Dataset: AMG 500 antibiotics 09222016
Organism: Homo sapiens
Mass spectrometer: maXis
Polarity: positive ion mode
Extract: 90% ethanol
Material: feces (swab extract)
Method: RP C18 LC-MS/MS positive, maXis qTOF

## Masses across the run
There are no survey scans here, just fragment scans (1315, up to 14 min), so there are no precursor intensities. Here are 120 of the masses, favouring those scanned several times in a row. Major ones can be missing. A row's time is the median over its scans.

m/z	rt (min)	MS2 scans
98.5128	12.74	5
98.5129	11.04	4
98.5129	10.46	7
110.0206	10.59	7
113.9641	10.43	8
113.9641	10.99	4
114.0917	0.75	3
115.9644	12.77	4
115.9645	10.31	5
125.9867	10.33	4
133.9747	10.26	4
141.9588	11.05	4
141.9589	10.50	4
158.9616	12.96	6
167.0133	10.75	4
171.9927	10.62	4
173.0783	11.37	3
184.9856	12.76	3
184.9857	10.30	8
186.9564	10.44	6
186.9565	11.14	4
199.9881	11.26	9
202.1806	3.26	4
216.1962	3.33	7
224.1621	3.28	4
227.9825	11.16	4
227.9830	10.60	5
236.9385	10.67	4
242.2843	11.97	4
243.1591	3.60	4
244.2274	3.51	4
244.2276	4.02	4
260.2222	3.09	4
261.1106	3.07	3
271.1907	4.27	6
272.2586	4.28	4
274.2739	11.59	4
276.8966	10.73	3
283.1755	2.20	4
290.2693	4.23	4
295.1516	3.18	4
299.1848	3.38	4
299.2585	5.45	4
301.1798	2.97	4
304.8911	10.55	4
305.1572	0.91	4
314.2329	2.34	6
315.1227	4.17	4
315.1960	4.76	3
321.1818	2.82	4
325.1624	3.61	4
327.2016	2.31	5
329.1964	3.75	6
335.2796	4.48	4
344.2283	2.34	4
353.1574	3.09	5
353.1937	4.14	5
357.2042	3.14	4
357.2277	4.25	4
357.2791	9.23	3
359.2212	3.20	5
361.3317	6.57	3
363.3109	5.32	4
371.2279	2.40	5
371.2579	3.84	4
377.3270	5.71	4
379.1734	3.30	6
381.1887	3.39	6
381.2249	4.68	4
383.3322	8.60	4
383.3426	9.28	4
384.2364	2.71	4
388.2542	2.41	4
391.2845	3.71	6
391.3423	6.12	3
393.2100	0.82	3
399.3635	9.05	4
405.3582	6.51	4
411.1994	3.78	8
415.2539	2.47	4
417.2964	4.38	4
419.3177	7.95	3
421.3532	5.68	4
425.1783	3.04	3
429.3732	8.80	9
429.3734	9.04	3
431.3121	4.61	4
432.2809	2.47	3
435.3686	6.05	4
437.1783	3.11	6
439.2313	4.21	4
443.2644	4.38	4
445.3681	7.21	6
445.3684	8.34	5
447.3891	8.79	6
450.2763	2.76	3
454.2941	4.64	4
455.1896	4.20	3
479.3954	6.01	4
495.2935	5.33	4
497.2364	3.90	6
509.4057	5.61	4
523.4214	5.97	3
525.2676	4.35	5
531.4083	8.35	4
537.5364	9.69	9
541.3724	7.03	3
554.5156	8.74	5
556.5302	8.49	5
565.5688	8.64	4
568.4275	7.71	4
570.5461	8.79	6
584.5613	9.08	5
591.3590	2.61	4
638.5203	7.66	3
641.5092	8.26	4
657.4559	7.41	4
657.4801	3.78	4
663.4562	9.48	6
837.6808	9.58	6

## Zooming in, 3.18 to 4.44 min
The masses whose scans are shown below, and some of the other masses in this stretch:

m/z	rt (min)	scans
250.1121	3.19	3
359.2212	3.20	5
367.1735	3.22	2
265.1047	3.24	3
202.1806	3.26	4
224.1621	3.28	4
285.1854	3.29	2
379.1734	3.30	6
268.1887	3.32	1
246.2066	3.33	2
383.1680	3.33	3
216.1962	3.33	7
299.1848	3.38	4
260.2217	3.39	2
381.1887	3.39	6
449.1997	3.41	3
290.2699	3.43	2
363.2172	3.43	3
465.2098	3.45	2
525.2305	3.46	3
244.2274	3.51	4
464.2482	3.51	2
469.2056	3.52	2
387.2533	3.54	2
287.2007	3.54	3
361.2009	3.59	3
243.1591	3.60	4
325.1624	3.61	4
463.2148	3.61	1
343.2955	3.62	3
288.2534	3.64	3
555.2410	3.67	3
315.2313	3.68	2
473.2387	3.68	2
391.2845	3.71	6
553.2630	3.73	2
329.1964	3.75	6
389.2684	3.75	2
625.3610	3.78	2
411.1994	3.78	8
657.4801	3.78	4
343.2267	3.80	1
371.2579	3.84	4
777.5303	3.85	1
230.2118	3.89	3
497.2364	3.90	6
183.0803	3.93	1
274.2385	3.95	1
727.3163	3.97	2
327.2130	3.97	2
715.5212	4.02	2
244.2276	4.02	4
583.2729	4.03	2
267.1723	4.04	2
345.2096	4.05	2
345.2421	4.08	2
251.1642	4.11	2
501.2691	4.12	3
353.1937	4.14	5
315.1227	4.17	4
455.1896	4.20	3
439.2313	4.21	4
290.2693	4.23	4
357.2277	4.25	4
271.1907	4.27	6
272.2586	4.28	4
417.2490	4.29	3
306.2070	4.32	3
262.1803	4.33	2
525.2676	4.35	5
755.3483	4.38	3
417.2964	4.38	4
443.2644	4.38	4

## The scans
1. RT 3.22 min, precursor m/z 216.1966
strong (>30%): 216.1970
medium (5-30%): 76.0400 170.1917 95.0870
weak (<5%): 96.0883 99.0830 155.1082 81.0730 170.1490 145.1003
Losses from the precursor: CH2O2 to 170.1917. [M+H]+ of C12H25NO2; a weak lead is 2-(decylamino)acetic acid, CCCCCCCCCCNCC(=O)O or something close to it. Estimated probability 0.57. Class: Carboxylic acids and derivatives.

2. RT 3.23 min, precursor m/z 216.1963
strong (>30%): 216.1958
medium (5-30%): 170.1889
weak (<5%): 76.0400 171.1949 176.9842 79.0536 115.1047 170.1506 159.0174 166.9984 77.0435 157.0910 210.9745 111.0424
Ion C12H26NO2+, likely [M+H]+ of C12H25NO2; structure open.

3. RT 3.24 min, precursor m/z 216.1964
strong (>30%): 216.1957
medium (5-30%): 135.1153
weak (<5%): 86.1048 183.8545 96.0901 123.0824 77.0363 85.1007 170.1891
Composition C12H26NO2+; not identified further. A better scan would help confirm this.

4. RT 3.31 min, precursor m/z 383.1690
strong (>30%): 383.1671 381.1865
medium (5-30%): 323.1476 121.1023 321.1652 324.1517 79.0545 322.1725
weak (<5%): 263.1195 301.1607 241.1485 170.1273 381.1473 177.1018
Losses from the precursor: C2H4O2 to 323.1476. Composition C17H28NaO8+; not identified further. A better scan would help confirm this.

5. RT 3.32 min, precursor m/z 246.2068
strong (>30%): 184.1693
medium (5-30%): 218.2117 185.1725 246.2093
Losses from the precursor: CO to 218.2117. Tentative formulas, best first: C13H28NO3+ 0.33. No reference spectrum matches.

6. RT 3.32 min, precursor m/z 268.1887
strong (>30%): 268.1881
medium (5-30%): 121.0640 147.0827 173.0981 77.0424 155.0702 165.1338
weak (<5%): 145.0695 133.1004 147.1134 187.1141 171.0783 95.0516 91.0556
Composition C13H27NNaO3+; not identified further. Another ion of the same compound would help confirm this.

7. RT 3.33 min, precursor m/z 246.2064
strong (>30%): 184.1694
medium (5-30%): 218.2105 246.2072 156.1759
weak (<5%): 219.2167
Ion C13H28NO3+, likely [M+H]+ of C13H27NO3; structure open. Estimated probability 0.97.
Structure candidates for C13H27NO3 [M+H]+, most likely first:
16% CCCCCCCCN(C=O)CCOCCO (in silico)
84% other

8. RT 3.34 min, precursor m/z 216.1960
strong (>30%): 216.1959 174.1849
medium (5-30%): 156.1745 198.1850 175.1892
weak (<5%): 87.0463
Ion C12H26NO2+, likely [M+H]+ of C12H25NO2; structure open. Estimated probability 1.00. Class: Carboxylic acids and derivatives.
Structure candidates for C12H25NO2 [M+H]+, most likely first:
20% CCCCCCCCN(CCO)C(C)=O (in silico)
80% other

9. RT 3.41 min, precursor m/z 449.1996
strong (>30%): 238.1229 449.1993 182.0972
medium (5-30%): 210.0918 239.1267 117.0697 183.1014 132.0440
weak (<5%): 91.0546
Likely NC(=O)C(CCN1CCC(O)(c2ccc(Cl)cc2)CC1)(c1ccccc1)c1ccccc1 (C27H29ClN2O2, [M+H]+). Estimated probability 0.77. Class: Benzene and substituted derivatives.
Structure candidates for C27H29ClN2O2 [M+H]+, most likely first:
77% NC(=O)C(CCN1CCC(O)(c2ccc(Cl)cc2)CC1)(c1ccccc1)c1ccccc1
23% other

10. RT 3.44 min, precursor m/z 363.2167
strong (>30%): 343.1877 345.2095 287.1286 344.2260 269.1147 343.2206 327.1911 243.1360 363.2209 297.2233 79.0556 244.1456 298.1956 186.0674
Ion formula probably C21H31O5+. A better scan would help confirm this.

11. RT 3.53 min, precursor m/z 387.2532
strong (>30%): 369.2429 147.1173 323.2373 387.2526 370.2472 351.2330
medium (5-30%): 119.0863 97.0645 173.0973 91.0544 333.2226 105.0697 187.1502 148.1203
Ion C24H35O4+, likely [M+H]+ of C24H34O4; structure open. Estimated probability 0.92. Class: Steroids and steroid derivatives.
Structure candidates for C24H34O4 [M+H]+, most likely first:
40% 3,12-Dioxochol-4-en-24-oic Acid, CC(CCC(=O)O)C1CCC2C3CCC4=CC(=O)CCC4(C)C3CC(=O)C12C
3% CC12CCC(=O)C=C1CCC1C2CCC2(C)C1C1CCC1C2(O)CCC(=O)O
57% other

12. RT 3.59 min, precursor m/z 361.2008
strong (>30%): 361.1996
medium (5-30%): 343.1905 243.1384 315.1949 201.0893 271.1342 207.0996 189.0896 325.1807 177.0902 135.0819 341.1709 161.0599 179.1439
Losses from the precursor: H2O to 343.1905, 2 H2O to 325.1807, CH2O2 to 315.1949. Composition C21H29O5+; not identified further.

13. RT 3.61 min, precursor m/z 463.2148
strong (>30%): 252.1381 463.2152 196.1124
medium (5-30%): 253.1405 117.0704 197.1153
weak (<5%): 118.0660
desmethyl loperamide, CNC(=O)C(CCN1CCC(O)(c2ccc(Cl)cc2)CC1)(c1ccccc1)c1ccccc1; C28H31ClN2O2, [M+H]+. No standard was run. Estimated probability 0.98. Class: Benzene and substituted derivatives.
Structure candidates for C28H31ClN2O2 [M+H]+, most likely first:
98% desmethyl loperamide, CNC(=O)C(CCN1CCC(O)(c2ccc(Cl)cc2)CC1)(c1ccccc1)c1ccccc1
2% other

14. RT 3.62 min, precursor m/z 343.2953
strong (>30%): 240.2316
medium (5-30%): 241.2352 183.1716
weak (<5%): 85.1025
Composition C19H39N2O3+; not identified further. Estimated probability 1.00. Class: Carboxylic acids and derivatives.

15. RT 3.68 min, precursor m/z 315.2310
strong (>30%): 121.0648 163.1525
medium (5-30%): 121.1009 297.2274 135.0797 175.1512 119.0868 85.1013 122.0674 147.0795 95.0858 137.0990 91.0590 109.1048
Ion C21H31O2+, likely [M+H]+ of C21H30O2; structure open. Estimated probability 0.75.
Structure candidates for C21H30O2 [M+H]+, most likely first:
12% CC1CC2C3CCC4=CC(=O)C=CC4(C)C3CCC2(C)C1(C)O
10% CCC1(O)CCC2C3CCC4=CC(=O)C=CC4(C)C3CCC21C
10% CC12C=CC(=O)C=C1CCC1C2C(O)CC2(C)C1CCC2(C)C
6% 17beta-Hydroxy-7alpha,17-dimethylandrosta-1,4-dien-3-one, CC1CC2=CC(=O)C=CC2(C)C2CCC3(C)C(CCC3(C)O)C12
62% other

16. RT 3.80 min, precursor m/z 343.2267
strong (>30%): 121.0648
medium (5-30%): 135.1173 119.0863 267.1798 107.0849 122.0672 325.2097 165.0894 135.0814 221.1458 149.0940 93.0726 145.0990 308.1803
Ion C22H31O3+, likely [M+H]+ of C22H30O3; structure open. Estimated probability 0.82.
Structure candidates for C22H30O3 [M+H]+, most likely first:
14% boldenone propionate, CCC(=O)OC1CCC2C3CCC4=CC(=O)C=CC4(C)C3CCC12C
9% CC(=O)COC1CCC2C3CCC4=CC(=O)C=CC4(C)C3CCC12C
8% 3-oxo-23,24-bisnorchola-1,4-dien-22-oate, CC(C(=O)O)C1CCC2C3CCC4=CC(=O)C=CC4(C)C3CCC12C
4% CC(O)C(=O)C1CCC2C3CCC4=CC(=O)C=CC4(C)C3CCC12C
3% CC12C=CC(=O)C=C1CCC1C2CCC2(C)C(CCC(=O)O)CCC12
62% other

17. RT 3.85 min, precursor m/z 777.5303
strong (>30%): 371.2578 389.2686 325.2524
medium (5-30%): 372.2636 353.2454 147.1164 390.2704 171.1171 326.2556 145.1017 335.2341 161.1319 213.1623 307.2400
Composition C48H73O8+; not identified further. Estimated probability 1.00. Class: Steroids and steroid derivatives.

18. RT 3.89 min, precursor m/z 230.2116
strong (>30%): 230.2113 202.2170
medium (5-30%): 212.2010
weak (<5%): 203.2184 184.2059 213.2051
Composition C13H28NO2+; not identified further. Estimated probability 1.00.

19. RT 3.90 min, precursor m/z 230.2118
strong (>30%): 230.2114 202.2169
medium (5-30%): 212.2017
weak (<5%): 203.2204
Composition C13H28NO2+; not identified further. Estimated probability 1.00.

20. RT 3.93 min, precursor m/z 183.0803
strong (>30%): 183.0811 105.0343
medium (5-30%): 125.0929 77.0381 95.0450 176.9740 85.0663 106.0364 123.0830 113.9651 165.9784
Losses from the precursor: C6H6 to 105.0343. [M+H]+ of C13H10O; best candidate, uncertain: Benzophenone, O=C(c1ccccc1)c1ccccc1. This spectrum alone may not be enough to confirm it. Estimated probability 0.60.
Structure candidates for C13H10O [M+H]+, most likely first:
60% Benzophenone, O=C(c1ccccc1)c1ccccc1
40% other

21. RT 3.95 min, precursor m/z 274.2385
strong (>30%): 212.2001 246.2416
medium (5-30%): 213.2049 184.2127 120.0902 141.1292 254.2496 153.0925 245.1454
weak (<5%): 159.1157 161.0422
Tentative formulas, best first: C15H32NO3+ 0.37. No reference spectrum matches.

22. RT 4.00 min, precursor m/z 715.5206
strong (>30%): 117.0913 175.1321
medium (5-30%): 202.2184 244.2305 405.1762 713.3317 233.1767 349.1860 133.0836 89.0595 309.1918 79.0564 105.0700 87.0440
Composition C36H75O13+; not identified further. Estimated probability 0.94.
Structure candidates for C36H74O13 [M+H]+, most likely first:
21% PPG (12), CC(O)COC(C)COC(C)COC(C)COC(C)COC(C)COC(C)COC(C)COC(C)COC(C)COC(C)COC(C)CO
5% CCCCCCCCCCCCOCCOCCOCCOCCOCCOCCOCCOCCOCCOCCOCCOCCO
4% OCCCOCCCOCCCOCCCOCCCOCCCOCCCOCCCOCCCOCCCOCCCOCCCO
70% other

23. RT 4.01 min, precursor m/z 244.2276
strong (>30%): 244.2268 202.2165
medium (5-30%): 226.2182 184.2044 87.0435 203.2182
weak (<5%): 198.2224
Ion C14H30NO2+, likely [M+H]+ of C14H29NO2; structure open. Estimated probability 0.97. Class: Carboxylic acids and derivatives.
Structure candidates for C14H29NO2 [M+H]+, most likely first:
21% CCCCCCCCCCN(CCO)C(C)=O (in silico)
79% other

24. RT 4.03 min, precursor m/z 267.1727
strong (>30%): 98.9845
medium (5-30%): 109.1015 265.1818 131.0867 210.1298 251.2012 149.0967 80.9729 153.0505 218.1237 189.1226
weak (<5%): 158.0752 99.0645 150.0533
Ion C12H28O4P+, likely [M+H]+ of C12H27O4P; structure open. Estimated probability 0.79. Class: Organic phosphoric acids and derivatives.
Structure candidates for C12H27O4P [M+H]+, most likely first:
8% Triisobutyl phosphate, CC(C)COP(=O)(OCC(C)C)OCC(C)C
6% Tributyl phosphate, CCCCOP(=O)(OCCCC)OCCCC
86% other

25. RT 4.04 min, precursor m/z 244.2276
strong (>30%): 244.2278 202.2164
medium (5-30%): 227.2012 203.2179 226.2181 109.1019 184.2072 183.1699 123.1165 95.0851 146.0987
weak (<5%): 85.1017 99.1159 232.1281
Composition C14H30NO2+; not identified further. Estimated probability 1.00.

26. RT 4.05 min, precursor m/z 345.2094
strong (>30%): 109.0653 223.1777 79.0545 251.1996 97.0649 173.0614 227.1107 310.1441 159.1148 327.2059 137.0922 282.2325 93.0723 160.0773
By mass alone: 109.0653 C7H9O+, 79.0545 C6H7+. Formula: undetermined. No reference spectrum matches.

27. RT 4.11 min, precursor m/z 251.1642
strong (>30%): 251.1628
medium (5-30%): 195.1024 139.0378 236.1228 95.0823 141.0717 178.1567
Losses from the precursor: C4H8 to 195.1024. Composition C15H23O3+; not identified further.

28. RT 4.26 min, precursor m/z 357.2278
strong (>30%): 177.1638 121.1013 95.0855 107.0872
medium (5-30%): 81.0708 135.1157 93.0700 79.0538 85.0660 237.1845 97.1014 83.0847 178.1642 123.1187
Ion C19H33O6+, likely [M+H]+ of C19H32O6; structure open. Estimated probability 0.96.

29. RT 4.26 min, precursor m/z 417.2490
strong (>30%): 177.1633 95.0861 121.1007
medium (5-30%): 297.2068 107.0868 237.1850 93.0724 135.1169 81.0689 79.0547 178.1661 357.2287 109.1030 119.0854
Ion C21H37O8+, likely [M+H]+ of C21H36O8; structure open. Estimated probability 0.97. Class: Carboxylic acids and derivatives.

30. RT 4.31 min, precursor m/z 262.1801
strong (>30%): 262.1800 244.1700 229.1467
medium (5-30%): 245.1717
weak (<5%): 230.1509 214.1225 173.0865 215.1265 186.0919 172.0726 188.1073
Ion C16H24NO2+, likely [M+H]+ of C16H23NO2; structure open. Estimated probability 0.93.

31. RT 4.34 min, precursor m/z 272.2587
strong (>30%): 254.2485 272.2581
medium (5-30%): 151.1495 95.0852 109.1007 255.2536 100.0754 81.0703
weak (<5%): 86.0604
Composition C16H34NO2+; not identified further. Estimated probability 1.00.

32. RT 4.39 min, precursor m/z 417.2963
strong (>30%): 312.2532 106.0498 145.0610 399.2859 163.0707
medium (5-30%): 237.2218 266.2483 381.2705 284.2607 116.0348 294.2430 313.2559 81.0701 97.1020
Ion C21H41N2O6+, likely [M+H]+ of C21H40N2O6; structure open. Estimated probability 0.97. Class: Carboxylic acids and derivatives.
Structure candidates for C21H40N2O6 [M+H]+, most likely first:
15% CCCCCCCCCCCCCC(O)CC(=O)NCC(=O)NC(CO)C(=O)O (in silico)
6% CC(C)CCCCCCCCCCC(O)CC(=O)NCC(=O)NC(CO)C(=O)O (in silico)
79% other

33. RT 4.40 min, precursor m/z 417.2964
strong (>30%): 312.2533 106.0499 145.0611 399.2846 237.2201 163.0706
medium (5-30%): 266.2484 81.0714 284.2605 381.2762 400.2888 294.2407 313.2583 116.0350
Ion C21H41N2O6+, likely [M+H]+ of C21H40N2O6; structure open. Estimated probability 0.97. Class: Carboxylic acids and derivatives.
Structure candidates for C21H40N2O6 [M+H]+, most likely first:
15% CCCCCCCCCCCCCC(O)CC(=O)NCC(=O)NC(CO)C(=O)O (in silico)
6% CC(C)CCCCCCCCCCC(O)CC(=O)NCC(=O)NC(CO)C(=O)O (in silico)
79% other

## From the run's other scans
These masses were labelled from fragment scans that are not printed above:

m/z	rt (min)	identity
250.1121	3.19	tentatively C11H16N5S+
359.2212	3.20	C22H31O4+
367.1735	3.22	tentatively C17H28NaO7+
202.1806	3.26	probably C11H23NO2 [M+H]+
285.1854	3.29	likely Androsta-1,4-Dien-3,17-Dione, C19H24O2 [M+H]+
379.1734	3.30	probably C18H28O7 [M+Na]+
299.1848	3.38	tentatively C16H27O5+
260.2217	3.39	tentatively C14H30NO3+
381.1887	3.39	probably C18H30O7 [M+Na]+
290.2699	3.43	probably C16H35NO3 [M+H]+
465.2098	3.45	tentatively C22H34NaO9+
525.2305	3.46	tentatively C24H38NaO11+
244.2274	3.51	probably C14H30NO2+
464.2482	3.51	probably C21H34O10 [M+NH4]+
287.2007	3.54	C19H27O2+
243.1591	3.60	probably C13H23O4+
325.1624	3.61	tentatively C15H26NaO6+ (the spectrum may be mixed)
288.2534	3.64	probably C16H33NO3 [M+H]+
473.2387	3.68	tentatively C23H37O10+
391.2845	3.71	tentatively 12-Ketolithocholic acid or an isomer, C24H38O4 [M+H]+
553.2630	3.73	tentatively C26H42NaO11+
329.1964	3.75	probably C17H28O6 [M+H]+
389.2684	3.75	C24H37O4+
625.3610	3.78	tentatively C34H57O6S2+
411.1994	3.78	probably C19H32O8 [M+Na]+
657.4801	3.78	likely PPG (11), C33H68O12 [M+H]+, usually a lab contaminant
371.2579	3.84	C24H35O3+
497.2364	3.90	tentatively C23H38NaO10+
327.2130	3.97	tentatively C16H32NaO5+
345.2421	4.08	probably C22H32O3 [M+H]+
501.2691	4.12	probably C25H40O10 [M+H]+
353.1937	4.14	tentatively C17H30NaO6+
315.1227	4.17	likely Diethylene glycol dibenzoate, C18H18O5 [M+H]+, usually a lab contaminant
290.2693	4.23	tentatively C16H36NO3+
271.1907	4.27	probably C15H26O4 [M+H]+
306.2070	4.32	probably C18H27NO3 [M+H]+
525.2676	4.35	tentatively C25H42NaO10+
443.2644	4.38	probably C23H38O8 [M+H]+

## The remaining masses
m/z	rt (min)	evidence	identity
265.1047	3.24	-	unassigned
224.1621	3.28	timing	probably [M+Na]+ of the molecule that gives 202.1806 (C11H23NO2)
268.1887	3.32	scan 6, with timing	probably [M+Na]+ of the molecule that gives 246.2066 (C13H27NO3)
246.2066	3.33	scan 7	probably C13H27NO3 [M+H]+
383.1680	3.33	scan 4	probably C17H28NaO8+
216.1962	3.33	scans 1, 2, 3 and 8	tentatively 2-(decylamino)acetic acid or an isomer, C12H25NO2 [M+H]+
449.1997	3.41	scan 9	likely NC(=O)C(CCN1CCC(O)(c2ccc(Cl)cc2)CC1)(c1ccccc1)c1ccccc1, C27H29ClN2O2 [M+H]+
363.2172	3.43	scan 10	tentatively C21H31O5+
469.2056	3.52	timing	probably [M+Na]+ of the molecule that gives 464.2482 (C21H34O10)
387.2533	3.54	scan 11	probably C24H34O4 [M+H]+
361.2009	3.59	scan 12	probably C21H29O5+
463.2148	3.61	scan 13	desmethyl loperamide, C28H31ClN2O2 [M+H]+
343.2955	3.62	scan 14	C19H39N2O3+
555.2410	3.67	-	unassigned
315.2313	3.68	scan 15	probably C21H30O2 [M+H]+
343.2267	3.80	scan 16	probably C22H30O3 [M+H]+
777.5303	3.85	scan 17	C48H73O8+
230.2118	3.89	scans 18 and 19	C13H28NO2+
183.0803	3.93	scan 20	tentatively Benzophenone, C13H10O [M+H]+, usually a lab contaminant
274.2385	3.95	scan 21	unassigned
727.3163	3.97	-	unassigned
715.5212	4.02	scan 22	C36H75O13+
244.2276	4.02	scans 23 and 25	probably C14H29NO2 [M+H]+
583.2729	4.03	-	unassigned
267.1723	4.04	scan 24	probably C12H27O4P [M+H]+
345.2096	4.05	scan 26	unassigned
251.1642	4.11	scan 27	probably C15H23O3+
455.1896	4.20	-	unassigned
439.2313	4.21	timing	probably [M+Na]+ of the molecule that gives 417.2490 (C21H36O8)
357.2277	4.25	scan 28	probably C19H32O6 [M+H]+
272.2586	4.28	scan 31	C16H34NO2+
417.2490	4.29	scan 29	probably C21H36O8 [M+H]+
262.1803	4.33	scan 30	probably C16H23NO2 [M+H]+
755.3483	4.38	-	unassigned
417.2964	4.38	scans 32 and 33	probably C21H40N2O6 [M+H]+

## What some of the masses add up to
- At 3.26 min, 2 masses probably come from one molecule, C11H23NO2: 202.1806 [M+H]+ and 224.1621 [M+Na]+.
- At 3.33 min, 2 masses probably come from one molecule, C13H27NO3: 246.2066 [M+H]+ and 268.1887 [M+Na]+.
- At 3.51 min, 2 masses probably come from one molecule, C21H34O10: 464.2482 [M+NH4]+ and 469.2056 [M+Na]+.
- At 4.29 min, 2 masses probably come from one molecule, C21H36O8: 417.2490 [M+H]+ and 439.2313 [M+Na]+.